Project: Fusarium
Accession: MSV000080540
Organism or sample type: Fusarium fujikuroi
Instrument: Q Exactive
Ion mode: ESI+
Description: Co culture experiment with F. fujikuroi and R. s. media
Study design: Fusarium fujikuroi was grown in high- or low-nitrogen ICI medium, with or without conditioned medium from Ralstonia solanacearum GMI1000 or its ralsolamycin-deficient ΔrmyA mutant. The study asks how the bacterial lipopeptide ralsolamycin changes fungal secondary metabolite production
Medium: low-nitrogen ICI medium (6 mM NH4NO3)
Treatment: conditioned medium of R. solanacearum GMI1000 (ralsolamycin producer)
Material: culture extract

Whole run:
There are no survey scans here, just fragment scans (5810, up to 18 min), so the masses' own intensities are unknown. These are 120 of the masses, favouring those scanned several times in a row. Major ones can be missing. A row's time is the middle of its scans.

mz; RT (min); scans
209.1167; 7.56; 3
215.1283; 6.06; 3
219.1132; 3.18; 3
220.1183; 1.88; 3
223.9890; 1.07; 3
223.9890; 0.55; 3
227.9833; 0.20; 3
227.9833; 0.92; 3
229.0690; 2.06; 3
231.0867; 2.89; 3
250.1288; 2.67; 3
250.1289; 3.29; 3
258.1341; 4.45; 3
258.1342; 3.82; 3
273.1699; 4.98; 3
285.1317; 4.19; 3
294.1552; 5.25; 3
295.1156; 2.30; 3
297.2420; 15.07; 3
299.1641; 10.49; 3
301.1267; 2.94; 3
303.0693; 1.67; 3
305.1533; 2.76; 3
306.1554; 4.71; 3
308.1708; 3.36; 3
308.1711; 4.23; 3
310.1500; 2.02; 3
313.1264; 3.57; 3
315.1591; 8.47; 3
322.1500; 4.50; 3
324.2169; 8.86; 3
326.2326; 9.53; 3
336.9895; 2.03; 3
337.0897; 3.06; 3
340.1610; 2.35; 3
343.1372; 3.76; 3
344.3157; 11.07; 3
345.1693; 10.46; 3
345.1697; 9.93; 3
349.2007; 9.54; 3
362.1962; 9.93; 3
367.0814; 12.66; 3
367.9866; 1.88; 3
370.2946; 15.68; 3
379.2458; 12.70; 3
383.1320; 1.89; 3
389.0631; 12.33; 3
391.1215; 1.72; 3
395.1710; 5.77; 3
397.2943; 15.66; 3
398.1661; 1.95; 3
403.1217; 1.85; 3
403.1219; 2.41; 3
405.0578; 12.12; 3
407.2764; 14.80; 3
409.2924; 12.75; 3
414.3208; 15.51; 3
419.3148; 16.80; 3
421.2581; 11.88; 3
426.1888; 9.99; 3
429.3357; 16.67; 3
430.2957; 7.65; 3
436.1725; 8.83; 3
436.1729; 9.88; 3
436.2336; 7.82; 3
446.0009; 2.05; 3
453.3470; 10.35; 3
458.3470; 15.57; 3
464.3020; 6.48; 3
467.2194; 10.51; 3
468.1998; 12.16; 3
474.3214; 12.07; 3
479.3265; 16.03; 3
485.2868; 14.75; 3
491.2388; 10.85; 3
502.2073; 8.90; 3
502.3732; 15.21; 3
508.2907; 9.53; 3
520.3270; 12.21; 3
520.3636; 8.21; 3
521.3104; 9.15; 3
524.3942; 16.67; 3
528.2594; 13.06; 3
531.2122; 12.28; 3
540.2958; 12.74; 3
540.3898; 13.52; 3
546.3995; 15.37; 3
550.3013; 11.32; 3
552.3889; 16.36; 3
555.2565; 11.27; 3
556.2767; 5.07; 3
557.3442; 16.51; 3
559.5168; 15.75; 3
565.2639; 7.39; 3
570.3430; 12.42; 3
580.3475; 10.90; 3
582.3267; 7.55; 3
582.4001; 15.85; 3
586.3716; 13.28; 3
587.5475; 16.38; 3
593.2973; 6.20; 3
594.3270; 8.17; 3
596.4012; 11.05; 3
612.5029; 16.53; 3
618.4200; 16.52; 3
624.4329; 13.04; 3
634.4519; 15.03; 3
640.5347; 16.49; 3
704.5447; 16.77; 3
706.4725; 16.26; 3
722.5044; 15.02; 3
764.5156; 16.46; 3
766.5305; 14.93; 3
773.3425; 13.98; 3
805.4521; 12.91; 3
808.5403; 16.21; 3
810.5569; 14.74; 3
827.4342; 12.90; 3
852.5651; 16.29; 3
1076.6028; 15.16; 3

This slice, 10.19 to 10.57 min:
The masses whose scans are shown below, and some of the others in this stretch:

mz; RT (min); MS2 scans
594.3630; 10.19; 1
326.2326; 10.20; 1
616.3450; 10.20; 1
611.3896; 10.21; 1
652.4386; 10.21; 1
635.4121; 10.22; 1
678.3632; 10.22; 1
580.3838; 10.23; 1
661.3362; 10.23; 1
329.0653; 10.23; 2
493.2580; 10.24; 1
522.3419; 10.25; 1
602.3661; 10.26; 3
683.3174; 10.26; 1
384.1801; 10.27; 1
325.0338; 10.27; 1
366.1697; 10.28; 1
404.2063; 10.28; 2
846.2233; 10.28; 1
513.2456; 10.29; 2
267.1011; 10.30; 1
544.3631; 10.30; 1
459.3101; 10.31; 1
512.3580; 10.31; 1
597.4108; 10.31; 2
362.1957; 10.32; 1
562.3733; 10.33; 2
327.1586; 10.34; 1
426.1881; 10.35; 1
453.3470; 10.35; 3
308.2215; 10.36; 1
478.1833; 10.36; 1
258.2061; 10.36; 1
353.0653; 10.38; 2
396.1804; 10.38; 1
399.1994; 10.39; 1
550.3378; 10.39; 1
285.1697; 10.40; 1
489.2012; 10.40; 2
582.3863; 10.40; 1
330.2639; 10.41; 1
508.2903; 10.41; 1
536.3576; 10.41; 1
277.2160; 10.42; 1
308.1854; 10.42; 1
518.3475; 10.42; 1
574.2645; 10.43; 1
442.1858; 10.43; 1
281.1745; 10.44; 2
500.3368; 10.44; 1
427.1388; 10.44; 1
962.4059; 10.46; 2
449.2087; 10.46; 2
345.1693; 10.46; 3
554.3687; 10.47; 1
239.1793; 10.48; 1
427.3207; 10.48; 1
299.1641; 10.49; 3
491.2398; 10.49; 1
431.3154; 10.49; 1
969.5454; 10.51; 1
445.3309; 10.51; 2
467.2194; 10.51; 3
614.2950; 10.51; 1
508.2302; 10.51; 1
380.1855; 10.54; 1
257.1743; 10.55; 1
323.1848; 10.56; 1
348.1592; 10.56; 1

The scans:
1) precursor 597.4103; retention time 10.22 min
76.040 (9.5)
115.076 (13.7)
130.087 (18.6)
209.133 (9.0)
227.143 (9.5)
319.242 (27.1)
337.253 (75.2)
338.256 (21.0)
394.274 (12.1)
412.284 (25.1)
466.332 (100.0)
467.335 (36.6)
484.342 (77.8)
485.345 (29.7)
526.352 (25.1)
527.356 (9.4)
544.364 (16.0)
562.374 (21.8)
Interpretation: Ion C32H57N2O8+, likely [M+NH4]+ of C32H53NO8; structure open. Confidence 0.94. Likely class: Steroids and steroid derivatives.
Fragment ions:
  76.040 C2H6NO2+
  115.076 C6H11O2+
  130.087 C6H12NO2+
  209.133 C16H17+
  227.143 C16H19O+
  319.242 C24H31+
  394.274 C23H38O5+•
  412.284 C23H40O6+•
  466.332 C30H44NO3+
  484.342 C30H46NO4+
  526.352 C32H48NO5+
  544.364 C32H50NO6+ (2 H2O + NH3 lost)
  562.374 C32H52NO7+ (H2O + NH3 lost)

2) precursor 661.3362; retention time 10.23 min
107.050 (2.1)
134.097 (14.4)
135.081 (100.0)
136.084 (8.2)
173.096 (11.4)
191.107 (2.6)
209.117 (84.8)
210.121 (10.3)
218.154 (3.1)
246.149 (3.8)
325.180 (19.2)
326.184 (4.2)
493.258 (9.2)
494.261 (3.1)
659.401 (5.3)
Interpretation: [M+H]+ of C39H48O9; best candidate, uncertain: CC(C)(c1ccc(OCC(O)CO)cc1)c1ccc(OCC(O)COc2ccc(C(C)(C)c3ccc(OCC(O)CO)cc3)cc2)cc1. Confidence 0.66. Likely class: Benzene and substituted derivatives.
Fragment ions:
  173.096 C12H13O+
  209.117 C12H17O3+
  325.180 C21H25O3+
  493.258 C30H37O6+
Candidates for C39H48O9 [M+H]+, with the chance of each:
  0.66 CC(C)(c1ccc(OCC(O)CO)cc1)c1ccc(OCC(O)COc2ccc(C(C)(C)c3ccc(OCC(O)CO)cc3)cc2)cc1
  0.11 COC(O)COc1ccc(C(C)(C)c2ccc(OCC(O)COc3ccc(C(C)(C)c4ccc(OCC(O)OC)cc4)cc3)cc2)cc1
  0.23 something else

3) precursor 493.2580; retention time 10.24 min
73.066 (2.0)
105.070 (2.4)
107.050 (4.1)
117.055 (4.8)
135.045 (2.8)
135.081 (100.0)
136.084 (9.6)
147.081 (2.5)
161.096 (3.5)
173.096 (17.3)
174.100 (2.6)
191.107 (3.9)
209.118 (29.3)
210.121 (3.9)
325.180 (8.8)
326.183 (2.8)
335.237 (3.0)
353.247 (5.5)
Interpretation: Ion C30H37O6+, likely [M+H]+ of C30H36O6; structure open. Confidence 0.90. Likely class: Benzene and substituted derivatives.
Fragment ions:
  107.050 C7H7O+
  117.055 C5H9O3+
  173.096 C12H13O+
  209.118 C12H17O3+
  325.180 C21H25O3+
  353.247 C24H33O2+
Candidates for C30H36O6 [M+H]+, with the chance of each:
  0.18 C=C(C)c1ccc(OCC(O)COc2ccc(C(C)(C)c3ccc(OCC(O)CO)cc3)cc2)cc1 (in silico)
  0.82 something else

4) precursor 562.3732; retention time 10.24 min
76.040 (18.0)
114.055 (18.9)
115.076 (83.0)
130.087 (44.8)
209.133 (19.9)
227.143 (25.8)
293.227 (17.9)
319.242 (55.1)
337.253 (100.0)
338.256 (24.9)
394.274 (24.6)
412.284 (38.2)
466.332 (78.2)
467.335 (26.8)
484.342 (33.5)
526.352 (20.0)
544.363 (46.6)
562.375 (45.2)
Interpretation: Appears at about the same time as scan 1, and together they fit one molecule, C32H53NO8, as [M+NH4]+ there and [M+H-H2O]+ here. So this ion is probably C32H52NO7+.
Fragment ions:
  76.040 C2H6NO2+
  114.055 C5H8NO2+
  115.076 C6H11O2+
  130.087 C6H12NO2+
  209.133 C16H17+
  227.143 C16H19O+
  293.227 C22H29+
  337.253 C24H33O+
  394.274 C23H38O5+•
  412.284 C26H38NO3+
  466.332 C30H44NO3+
  484.342 C30H46NO4+ (C2H6O3 lost)
  526.352 C32H48NO5+ (2 H2O lost)
  544.363 C32H50NO6+ (H2O lost)
  562.375 C32H52NO7+ (precursor)

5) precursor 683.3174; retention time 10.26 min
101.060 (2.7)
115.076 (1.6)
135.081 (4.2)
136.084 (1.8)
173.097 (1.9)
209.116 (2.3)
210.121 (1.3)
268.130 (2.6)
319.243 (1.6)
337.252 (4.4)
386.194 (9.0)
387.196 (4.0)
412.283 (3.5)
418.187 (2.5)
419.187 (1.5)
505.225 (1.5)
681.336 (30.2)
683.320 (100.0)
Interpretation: Comes out with scan 2, and the two masses fit one molecule, C39H48O9, as [M+H]+ there and [M+Na]+ here. That would make the ion C39H48NaO9+.

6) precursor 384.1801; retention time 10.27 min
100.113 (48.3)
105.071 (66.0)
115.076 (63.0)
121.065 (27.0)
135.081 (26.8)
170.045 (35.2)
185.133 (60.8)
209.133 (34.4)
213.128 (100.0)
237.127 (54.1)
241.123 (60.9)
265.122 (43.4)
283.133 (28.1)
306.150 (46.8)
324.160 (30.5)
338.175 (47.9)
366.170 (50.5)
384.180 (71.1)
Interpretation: The ion is C22H26NO5+. Confidence 1.00.
Fragment ions:
  100.113 C6H14N+
  105.071 C8H9+
  115.076 C6H11O2+
  170.045 C7H8NO4+
  185.133 C14H17+
  209.133 C16H17+
  213.128 C15H17O+
  237.127 C17H17O+
  241.123 C16H17O2+
  265.122 C18H17O2+
  283.133 C18H19O3+
  306.150 C20H20NO2+ (C2H6O3 lost)
  324.160 C20H22NO3+ (C2H4O2 lost)
  338.175 C21H24NO3+ (CH2O2 lost)
  366.170 C22H24NO4+ (H2O lost)
  384.180 C22H26NO5+ (precursor)

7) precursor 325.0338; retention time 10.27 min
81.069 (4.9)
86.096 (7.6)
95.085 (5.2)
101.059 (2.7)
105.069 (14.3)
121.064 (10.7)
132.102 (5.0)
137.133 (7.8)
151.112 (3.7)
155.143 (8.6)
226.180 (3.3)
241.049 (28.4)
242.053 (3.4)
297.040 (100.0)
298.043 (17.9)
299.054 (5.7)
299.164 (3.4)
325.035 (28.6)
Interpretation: Mass differences fit CO to 297.040. Small ions: 86.096 C5H12N+.

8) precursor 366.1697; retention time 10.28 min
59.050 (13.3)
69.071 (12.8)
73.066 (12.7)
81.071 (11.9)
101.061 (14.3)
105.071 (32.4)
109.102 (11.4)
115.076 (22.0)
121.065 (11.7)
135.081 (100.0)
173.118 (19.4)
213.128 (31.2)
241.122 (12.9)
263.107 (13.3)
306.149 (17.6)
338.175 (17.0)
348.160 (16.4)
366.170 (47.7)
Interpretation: The ion is C22H24NO4+. Confidence 0.98.
Fragment ions:
  59.050 C3H7O+
  69.071 C5H9+
  73.066 C4H9O+
  81.071 C6H9+
  101.061 C5H9O2+
  105.071 C8H9+
  109.102 C8H13+
  115.076 C6H11O2+
  173.118 C9H17O3+
  213.128 C15H17O+
  241.122 C16H17O2+
  263.107 C18H15O2+
  306.149 C20H20NO2+ (C2H4O2 lost)
  338.175 C21H24NO3+ (CO lost)
  348.160 C22H22NO3+ (H2O lost)
  366.170 C22H24NO4+ (precursor)

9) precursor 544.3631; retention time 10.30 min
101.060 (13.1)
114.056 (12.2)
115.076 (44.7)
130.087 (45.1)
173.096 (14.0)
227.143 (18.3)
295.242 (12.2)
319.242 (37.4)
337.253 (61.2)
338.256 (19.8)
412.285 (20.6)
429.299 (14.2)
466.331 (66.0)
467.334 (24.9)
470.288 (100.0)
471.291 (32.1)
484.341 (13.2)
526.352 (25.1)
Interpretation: Elutes with scan 1, and the two masses fit one molecule, C32H53NO8, as [M+NH4]+ there and [M+H-2H2O]+ here. So this ion is probably C32H50NO6+.
Fragment ions:
  101.060 C5H9O2+
  114.056 C5H8NO2+
  115.076 C6H11O2+
  130.087 C6H12NO2+
  173.096 C12H13O+
  227.143 C16H19O+
  295.242 C22H31+
  319.242 C24H31+
  337.253 C24H33O+
  412.285 C26H38NO3+
  429.299 C27H41O4+
  466.331 C30H44NO3+ (C2H6O3 lost)
  526.352 C32H48NO5+ (H2O lost)

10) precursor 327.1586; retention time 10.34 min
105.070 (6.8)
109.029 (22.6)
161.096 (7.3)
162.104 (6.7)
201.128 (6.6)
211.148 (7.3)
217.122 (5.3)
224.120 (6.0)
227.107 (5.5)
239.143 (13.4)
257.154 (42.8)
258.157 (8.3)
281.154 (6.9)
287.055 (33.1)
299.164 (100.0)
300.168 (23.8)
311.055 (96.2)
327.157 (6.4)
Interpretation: The ion is C20H23O4+. Confidence 0.99.
Fragment ions:
  105.070 C8H9+
  109.029 C6H5O2+
  161.096 C11H13O+
  201.128 C14H17O+
  211.148 C16H19+
  217.122 C14H17O2+
  227.107 C15H15O2+
  239.143 C17H19O+ (C3H4O3 lost)
  257.154 C17H21O2+ (C3H2O2 lost)
  281.154 C19H21O2+ (CH2O2 lost)
  299.164 C19H23O3+ (CO lost)
  327.157 C20H23O4+ (precursor)

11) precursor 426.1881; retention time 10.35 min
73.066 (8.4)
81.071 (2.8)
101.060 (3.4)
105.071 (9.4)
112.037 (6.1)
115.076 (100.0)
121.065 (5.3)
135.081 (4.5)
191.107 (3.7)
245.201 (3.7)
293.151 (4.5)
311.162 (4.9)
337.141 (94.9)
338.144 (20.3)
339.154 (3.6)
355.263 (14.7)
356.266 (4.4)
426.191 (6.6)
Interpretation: Ion C22H29NNaO6+, likely [M+Na]+ of C22H29NO6; structure open. Confidence 0.94.
Fragment ions:
  73.066 C4H9O+
  105.071 C8H9+
  112.037 C3H7NNaO2+
  115.076 C6H11O2+
  293.151 C18H22NaO2+
  311.162 C18H24NaO3+
  337.141 C19H22NaO4+ (C3H7NO2 lost)
  426.191 C22H29NNaO6+ (precursor)

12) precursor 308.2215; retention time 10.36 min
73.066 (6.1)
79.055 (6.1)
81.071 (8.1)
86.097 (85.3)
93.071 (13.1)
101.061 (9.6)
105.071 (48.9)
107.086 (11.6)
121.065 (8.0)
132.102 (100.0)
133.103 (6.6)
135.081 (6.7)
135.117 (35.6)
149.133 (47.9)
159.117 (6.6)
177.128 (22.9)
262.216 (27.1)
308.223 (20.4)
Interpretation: The ion is C18H30NO3+. Confidence 1.00. Likely class: Carboxylic acids and derivatives.
Fragment ions:
  73.066 C4H9O+
  79.055 C6H7+
  81.071 C6H9+
  86.097 C5H12N+
  93.071 C7H9+
  101.061 C5H9O2+
  105.071 C8H9+
  107.086 C8H11+
  132.102 C6H14NO2+
  135.117 C10H15+
  149.133 C11H17+
  159.117 C12H15+
  177.128 C12H17O+
  262.216 C17H28NO+ (CH2O2 lost)
  308.223 C18H30NO3+ (precursor)
Candidates for C18H31NO4 [M+H-H2O]+, with the chance of each:
  0.16 N-[[3-Hydroxy-2-(2-pentenyl)cyclopentyl]acetyl]isoleucine, CCC=CCC1C(O)CCC1CC(=O)NC(C(=O)O)C(C)CC
  0.84 something else

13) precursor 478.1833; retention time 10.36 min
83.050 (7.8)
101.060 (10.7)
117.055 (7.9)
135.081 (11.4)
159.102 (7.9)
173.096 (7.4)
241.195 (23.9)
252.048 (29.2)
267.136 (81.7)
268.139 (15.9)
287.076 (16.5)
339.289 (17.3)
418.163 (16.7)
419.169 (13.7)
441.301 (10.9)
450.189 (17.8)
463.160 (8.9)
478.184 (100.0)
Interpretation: The ion is C25H29NNaO7+. Another ion of the same compound would help confirm this. Confidence 0.95.
Fragment ions:
  83.050 C5H7O+
  101.060 C5H9O2+
  117.055 C5H9O3+
  159.102 C8H15O3+
  173.096 C12H13O+
  241.195 C18H25+
  252.048 C9H11NNaO6+
  267.136 C16H20NaO2+
  287.076 C13H14NNaO5+•
  418.163 C23H25NNaO5+ (C2H4O2 lost)
  450.189 C24H29NNaO6+ (CO lost)
  463.160 C24H26NNaO7+•
  478.184 C25H29NNaO7+ (precursor)

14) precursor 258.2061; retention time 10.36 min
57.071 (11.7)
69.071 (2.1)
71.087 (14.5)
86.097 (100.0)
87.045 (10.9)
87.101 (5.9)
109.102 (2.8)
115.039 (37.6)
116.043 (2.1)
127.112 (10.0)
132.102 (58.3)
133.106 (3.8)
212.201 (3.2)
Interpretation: Level 3: C14H27NO3 | [M+H]+ | Leu-C8:0 or isomer | CCCCCCCC(=O)NC(CC(C)C)C(=O)O.
Fragment ions:
  57.071 C4H9+
  69.071 C5H9+
  86.097 C5H12N+
  109.102 C8H13+
  127.112 C8H15O+
  132.102 C6H14NO2+
  212.201 C13H26NO+ (CH2O2 lost)

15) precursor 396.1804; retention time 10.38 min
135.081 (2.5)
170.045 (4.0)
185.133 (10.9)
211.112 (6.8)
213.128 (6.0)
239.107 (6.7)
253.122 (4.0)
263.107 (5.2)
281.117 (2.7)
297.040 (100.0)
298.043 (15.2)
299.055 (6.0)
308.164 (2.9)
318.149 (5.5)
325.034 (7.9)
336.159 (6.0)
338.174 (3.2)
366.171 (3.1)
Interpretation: Best ion formula, uncertain: C23H26NO5+. Another ion of the same compound would help confirm this. Much of the strong signal is not assigned to this ion.

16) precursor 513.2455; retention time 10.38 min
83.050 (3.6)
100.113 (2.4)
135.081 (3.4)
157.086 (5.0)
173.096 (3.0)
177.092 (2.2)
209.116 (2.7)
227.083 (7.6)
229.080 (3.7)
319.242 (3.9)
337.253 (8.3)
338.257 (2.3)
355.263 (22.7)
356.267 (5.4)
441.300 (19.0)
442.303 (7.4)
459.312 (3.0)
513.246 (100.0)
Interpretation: Ion C27H38NaO8+, likely [M+Na]+ of C27H38O8; structure open. Confidence 0.74.
Fragment ions:
  83.050 C5H7O+
  157.086 C8H13O3+
  173.096 C12H13O+
  177.092 C11H13O2+
  209.116 C10H18NaO3+
  513.246 C27H38NaO8+ (precursor)

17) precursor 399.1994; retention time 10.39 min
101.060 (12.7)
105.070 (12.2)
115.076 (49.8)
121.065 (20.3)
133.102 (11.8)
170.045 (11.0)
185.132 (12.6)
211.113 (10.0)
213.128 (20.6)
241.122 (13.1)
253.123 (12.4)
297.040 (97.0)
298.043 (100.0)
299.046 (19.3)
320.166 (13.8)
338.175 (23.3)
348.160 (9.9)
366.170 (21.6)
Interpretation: Small ions: 133.102 C10H13+, 115.076 C6H11O2+, 105.070 C8H9+, 101.060 C5H9O2+.

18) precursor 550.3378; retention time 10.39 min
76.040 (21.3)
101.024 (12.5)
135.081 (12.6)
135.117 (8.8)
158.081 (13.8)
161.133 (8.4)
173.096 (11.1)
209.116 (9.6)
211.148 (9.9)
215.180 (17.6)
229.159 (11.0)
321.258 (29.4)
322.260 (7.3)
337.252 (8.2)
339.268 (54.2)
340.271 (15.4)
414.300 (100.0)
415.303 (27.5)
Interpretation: Ion C30H48NO8+, likely [M+H]+ of C30H47NO8; structure open. Confidence 0.99. Likely class: Steroids and steroid derivatives.
Fragment ions:
  76.040 C2H6NO2+
  101.024 C4H5O3+
  135.117 C10H15+
  158.081 C7H12NO3+
  161.133 C12H17+
  173.096 C12H13O+
  211.148 C16H19+
  215.180 C16H23+
  229.159 C16H21O+
  321.258 C24H33+
  337.252 C24H33O+
  339.268 C24H35O+
  414.300 C26H40NO3+
Candidates for C30H47NO8 [M+H]+, with the chance of each:
  0.16 CC(CCC(=O)NCC(=O)O)C1CCC2C3CCC4CC(OC(=O)CCC(=O)O)CCC4(C)C3CC(O)C12C (in silico)
  0.84 something else

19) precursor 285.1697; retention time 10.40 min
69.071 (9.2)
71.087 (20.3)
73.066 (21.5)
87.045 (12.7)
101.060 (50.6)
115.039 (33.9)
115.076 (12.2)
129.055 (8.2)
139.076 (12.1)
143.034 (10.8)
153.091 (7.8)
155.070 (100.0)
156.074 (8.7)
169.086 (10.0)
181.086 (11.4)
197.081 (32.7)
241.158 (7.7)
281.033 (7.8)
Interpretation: Best ion formula, uncertain: C15H25O5+. This scan alone may not settle the call. Confidence 0.74.
Fragment ions:
  69.071 C5H9+
  71.087 C5H11+
  73.066 C4H9O+
  87.045 C4H7O2+
  101.060 C5H9O2+
  115.039 C5H7O3+
  115.076 C6H11O2+
  129.055 C6H9O3+
  139.076 C8H11O2+
  143.034 C6H7O4+
  153.091 C9H13O2+
  155.070 C8H11O3+
  169.086 C9H13O3+
  181.086 C10H13O3+
  197.081 C10H13O4+ (C5H12O lost)

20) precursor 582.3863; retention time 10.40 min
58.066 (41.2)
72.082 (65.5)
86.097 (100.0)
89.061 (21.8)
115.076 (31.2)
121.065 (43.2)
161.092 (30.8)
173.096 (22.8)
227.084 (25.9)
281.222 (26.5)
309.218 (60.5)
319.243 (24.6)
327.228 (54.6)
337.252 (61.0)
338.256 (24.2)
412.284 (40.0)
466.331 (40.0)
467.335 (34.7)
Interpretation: Small ions: 161.092 C6H13N2O3+, 115.076 C6H11O2+, 89.061 C4H9O2+, 86.097 C5H12N+, 72.082 C4H10N+. Commonly read as 89.061 (polyethylene glycol unit), 86.097 (leucine or isoleucine immonium), though other structures fit.

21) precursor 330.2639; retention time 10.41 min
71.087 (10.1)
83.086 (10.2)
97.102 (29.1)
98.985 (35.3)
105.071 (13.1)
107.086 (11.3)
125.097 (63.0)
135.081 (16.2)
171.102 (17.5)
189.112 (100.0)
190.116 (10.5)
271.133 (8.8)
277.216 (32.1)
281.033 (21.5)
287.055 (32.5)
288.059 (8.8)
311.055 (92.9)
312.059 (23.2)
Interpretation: The ion is C18H36NO4+. Confidence 0.97.
Fragment ions:
  71.087 C5H11+
  83.086 C6H11+
  97.102 C7H13+
  105.071 C8H9+
  107.086 C8H11+
  125.097 C8H13O+
  171.102 C9H15O3+
  189.112 C9H17O4+
  277.216 C18H29O2+ (2 H2O + NH3 lost)

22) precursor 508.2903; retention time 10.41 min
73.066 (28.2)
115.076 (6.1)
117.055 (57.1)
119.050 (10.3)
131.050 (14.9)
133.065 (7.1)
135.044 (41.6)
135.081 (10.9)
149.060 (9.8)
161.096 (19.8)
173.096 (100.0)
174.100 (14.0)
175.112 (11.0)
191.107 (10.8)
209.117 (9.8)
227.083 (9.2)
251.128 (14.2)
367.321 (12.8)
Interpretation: Ion C27H42NO8+, likely [M+NH4]+ of C27H38O8; structure open. Confidence 0.96. Likely class: Benzene and substituted derivatives.
Fragment ions:
  73.066 C4H9O+
  115.076 C6H11O2+
  117.055 C5H9O3+
  119.050 C8H7O+
  131.050 C9H7O+
  133.065 C9H9O+
  135.044 C8H7O2+
  149.060 C9H9O2+
  161.096 C11H13O+
  173.096 C12H13O+
  175.112 C12H15O+
  191.107 C12H15O2+
  209.117 C12H17O3+
  251.128 C14H19O4+

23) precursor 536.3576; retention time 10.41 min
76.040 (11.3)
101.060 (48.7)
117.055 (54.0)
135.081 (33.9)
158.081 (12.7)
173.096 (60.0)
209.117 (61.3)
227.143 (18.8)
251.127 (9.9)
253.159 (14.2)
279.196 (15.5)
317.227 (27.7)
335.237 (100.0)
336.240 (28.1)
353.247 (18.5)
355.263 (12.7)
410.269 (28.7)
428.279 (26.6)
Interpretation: Ion C30H50NO7+, likely [M+H]+ of C30H49NO7; structure open. Confidence 0.89. Likely class: Steroids and steroid derivatives.
Fragment ions:
  76.040 C2H6NO2+
  101.060 C5H9O2+
  117.055 C5H9O3+
  158.081 C7H12NO3+
  173.096 C12H13O+
  209.117 C12H17O3+
  227.143 C16H19O+
  251.127 C14H19O4+
  253.159 C18H21O+
  279.196 C17H27O3+
  355.263 C24H35O2+
  410.269 C23H38O6+•
  428.279 C23H40O7+•

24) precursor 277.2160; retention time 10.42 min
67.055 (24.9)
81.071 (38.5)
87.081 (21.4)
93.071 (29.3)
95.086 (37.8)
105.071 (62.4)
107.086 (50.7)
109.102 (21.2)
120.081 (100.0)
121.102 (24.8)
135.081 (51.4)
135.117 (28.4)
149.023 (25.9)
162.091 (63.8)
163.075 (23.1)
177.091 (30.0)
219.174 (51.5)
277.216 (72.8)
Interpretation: Small ions: 135.117 C10H15+, 121.102 C9H13+, 109.102 C8H13+, 107.086 C8H11+, 105.071 C8H9+, 95.086 C7H11+, 93.071 C7H9+, 87.081 C5H11O+, 81.071 C6H9+, 67.055 C5H7+.

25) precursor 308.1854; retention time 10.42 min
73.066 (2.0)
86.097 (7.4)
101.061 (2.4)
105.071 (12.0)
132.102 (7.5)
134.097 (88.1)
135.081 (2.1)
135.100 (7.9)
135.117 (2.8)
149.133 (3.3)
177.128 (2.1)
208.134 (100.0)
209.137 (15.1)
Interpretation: Ion C17H26NO4+, likely [M+H]+ of C17H25NO4; structure open. Confidence 0.99. Likely class: Carboxylic acids and derivatives.
Fragment ions:
  86.097 C5H12N+
  105.071 C8H9+
  132.102 C6H14NO2+
  134.097 C9H12N+
  208.134 C12H18NO2+

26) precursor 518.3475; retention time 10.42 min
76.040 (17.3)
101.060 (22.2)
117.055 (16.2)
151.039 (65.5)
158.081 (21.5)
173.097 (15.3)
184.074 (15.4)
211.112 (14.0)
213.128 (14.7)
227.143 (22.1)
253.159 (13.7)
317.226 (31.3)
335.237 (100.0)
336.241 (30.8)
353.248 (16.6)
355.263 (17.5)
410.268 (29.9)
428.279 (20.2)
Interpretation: Appears at about the same time as scan 23, and together they fit one molecule, C30H49NO7, as [M+H]+ there and [M+H-H2O]+ here. So this ion is probably C30H48NO6+.
Fragment ions:
  76.040 C2H6NO2+
  101.060 C5H9O2+
  117.055 C5H9O3+
  151.039 C8H7O3+
  158.081 C7H12NO3+
  173.097 C12H13O+
  211.112 C15H15O+
  213.128 C15H17O+
  227.143 C16H19O+
  253.159 C18H21O+
  353.248 C24H33O2+
  355.263 C24H35O2+
  410.268 C23H38O6+•
  428.279 C26H38NO4+ (C4H10O2 lost)

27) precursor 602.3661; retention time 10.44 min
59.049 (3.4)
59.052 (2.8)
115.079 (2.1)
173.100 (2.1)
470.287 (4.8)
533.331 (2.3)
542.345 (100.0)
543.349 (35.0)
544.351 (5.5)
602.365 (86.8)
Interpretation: This mass peaks at the same time as that of scan 1, and together they fit one molecule, C32H53NO8, as [M+NH4]+ there and [M+Na]+ here. That would make the ion C32H53NNaO8+.
Fragment ions:
  542.345 C30H49NNaO6+ (C2H4O2 lost)
  602.365 C32H53NNaO8+ (precursor)

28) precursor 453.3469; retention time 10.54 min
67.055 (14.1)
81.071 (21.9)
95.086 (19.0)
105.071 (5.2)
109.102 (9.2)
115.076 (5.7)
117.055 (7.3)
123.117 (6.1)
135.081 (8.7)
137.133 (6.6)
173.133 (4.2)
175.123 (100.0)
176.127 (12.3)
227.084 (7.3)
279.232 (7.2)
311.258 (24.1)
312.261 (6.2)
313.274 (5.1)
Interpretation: Best ion formula, uncertain: C29H45N2O2+. Confidence 0.82.
Fragment ions:
  67.055 C5H7+
  81.071 C6H9+
  95.086 C7H11+
  105.071 C8H9+
  109.102 C8H13+
  115.076 C6H11O2+
  123.117 C9H15+
  137.133 C10H17+
  173.133 C13H17+
  175.123 C11H15N2+
  279.232 C18H31O2+

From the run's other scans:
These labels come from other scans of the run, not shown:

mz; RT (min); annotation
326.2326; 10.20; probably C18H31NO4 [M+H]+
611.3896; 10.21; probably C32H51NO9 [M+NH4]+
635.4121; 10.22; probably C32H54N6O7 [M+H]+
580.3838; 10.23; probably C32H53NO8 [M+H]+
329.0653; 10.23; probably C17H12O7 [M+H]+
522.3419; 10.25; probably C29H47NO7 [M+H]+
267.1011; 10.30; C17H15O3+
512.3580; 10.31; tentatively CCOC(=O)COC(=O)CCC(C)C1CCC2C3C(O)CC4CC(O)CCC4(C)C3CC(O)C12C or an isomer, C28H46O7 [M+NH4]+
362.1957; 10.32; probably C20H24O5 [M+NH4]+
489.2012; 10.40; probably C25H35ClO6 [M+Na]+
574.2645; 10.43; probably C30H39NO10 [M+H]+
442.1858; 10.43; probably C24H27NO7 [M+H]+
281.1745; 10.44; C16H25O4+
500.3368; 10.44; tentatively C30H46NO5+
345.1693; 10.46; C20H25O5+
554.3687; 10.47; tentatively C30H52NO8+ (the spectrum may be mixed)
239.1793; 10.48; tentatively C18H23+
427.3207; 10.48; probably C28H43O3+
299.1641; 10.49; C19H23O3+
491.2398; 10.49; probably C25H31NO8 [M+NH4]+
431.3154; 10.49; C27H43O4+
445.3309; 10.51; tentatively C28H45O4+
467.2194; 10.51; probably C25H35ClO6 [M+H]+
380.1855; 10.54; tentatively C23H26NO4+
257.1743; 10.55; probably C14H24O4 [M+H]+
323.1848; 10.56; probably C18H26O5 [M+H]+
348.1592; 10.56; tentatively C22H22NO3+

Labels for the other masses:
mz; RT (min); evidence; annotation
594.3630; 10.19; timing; probably [M+H]+ of the molecule that gives 611.3896 (C32H51NO9)
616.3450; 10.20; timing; probably [M+Na]+ of the molecule that gives 611.3896 (C32H51NO9)
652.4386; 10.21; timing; probably [M+NH4]+ of the molecule that gives 635.4121 (C32H54N6O7)
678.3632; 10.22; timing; probably [M+NH4]+ of the molecule that gives 661.3362 (C39H48O9), usually a lab contaminant
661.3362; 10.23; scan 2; tentatively CC(C)(c1ccc(OCC(O)CO)cc1)c1ccc(OCC(O)COc2ccc(C(C)(C)c3ccc(OCC(O)CO)cc3)cc2)cc1, C39H48O9 [M+H]+, usually a lab contaminant
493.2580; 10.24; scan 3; probably C30H36O6 [M+H]+
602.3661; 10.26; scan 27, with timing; probably [M+Na]+ of the molecule that gives 597.4108 (C32H53NO8)
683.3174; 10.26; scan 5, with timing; probably [M+Na]+ of the molecule that gives 661.3362 (C39H48O9), usually a lab contaminant
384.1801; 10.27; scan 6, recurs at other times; C22H26NO5+ (perhaps background, or a peak's tail)
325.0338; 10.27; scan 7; unassigned
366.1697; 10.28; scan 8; C22H24NO4+
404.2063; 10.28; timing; probably [M+H]+ of the molecule that gives 426.1881 (C22H29NO6)
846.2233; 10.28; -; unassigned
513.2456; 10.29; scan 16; probably C27H38O8 [M+Na]+
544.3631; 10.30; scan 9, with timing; probably [M+H-2H2O]+ of the molecule that gives 597.4108 (C32H53NO8)
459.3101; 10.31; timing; probably [M+H-2H2O]+ of the molecule that gives 512.3580 (C28H46O7)
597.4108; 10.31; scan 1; probably C32H53NO8 [M+NH4]+
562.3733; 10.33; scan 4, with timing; probably [M+H-H2O]+ of the molecule that gives 597.4108 (C32H53NO8)
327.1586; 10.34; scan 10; C20H23O4+
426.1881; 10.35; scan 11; probably C22H29NO6 [M+Na]+
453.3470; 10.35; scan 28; tentatively C29H45N2O2+
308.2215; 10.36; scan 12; C18H30NO3+
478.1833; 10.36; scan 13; probably C25H29NNaO7+
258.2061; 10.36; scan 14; tentatively Leu-C8:0 or an isomer, C14H27NO3 [M+H]+
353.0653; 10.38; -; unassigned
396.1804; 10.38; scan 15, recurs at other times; tentatively C23H26NO5+ (the spectrum may be mixed) (perhaps background, or a peak's tail)
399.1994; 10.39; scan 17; unassigned
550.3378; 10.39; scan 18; probably C30H47NO8 [M+H]+
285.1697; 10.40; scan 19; tentatively C15H25O5+
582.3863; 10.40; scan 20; unassigned
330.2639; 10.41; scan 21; C18H36NO4+
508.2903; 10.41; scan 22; probably C27H38O8 [M+NH4]+
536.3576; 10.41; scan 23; probably C30H49NO7 [M+H]+
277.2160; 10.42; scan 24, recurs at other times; unassigned (perhaps background, or a peak's tail)
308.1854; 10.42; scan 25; probably C17H25NO4 [M+H]+
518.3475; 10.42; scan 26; tentatively C30H48NO6+
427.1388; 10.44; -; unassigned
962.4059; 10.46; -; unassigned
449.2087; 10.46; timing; probably [M+H-H2O]+ of the molecule that gives 467.2194 (C25H35ClO6)
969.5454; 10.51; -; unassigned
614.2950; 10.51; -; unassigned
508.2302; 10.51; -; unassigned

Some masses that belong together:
- At 10.21 min, 3 masses probably come from one molecule, C32H51NO9: 611.3896 [M+NH4]+, 594.3630 [M+H]+ and 616.3450 [M+Na]+.
- At 10.22 min, 2 masses probably come from one molecule, C32H54N6O7: 635.4121 [M+H]+ and 652.4386 [M+NH4]+.
- At 10.23 min, 3 masses probably come from one molecule, tentatively CC(C)(c1ccc(OCC(O)CO)cc1)c1ccc(OCC(O)COc2ccc(C(C)(C)c3ccc(OCC(O)CO)cc3)cc2)cc1 (C39H48O9), usually a lab contaminant: 661.3362 [M+H]+, 683.3174 [M+Na]+ and 678.3632 [M+NH4]+.
- At 10.31 min, 2 masses probably come from one molecule, tentatively CCOC(=O)COC(=O)CCC(C)C1CCC2C3C(O)CC4CC(O)CCC4(C)C3CC(O)C12C or an isomer (C28H46O7): 512.3580 [M+NH4]+ and 459.3101 [M+H-2H2O]+.
- At 10.31 min, 4 masses probably come from one molecule, C32H53NO8: 597.4108 [M+NH4]+, 602.3661 [M+Na]+, 562.3733 [M+H-H2O]+ and 544.3631 [M+H-2H2O]+.
- At 10.35 min, 2 masses probably come from one molecule, C22H29NO6: 426.1881 [M+Na]+ and 404.2063 [M+H]+.
- At 10.51 min, 2 masses probably come from one molecule, C25H35ClO6: 467.2194 [M+H]+ and 449.2087 [M+H-H2O]+.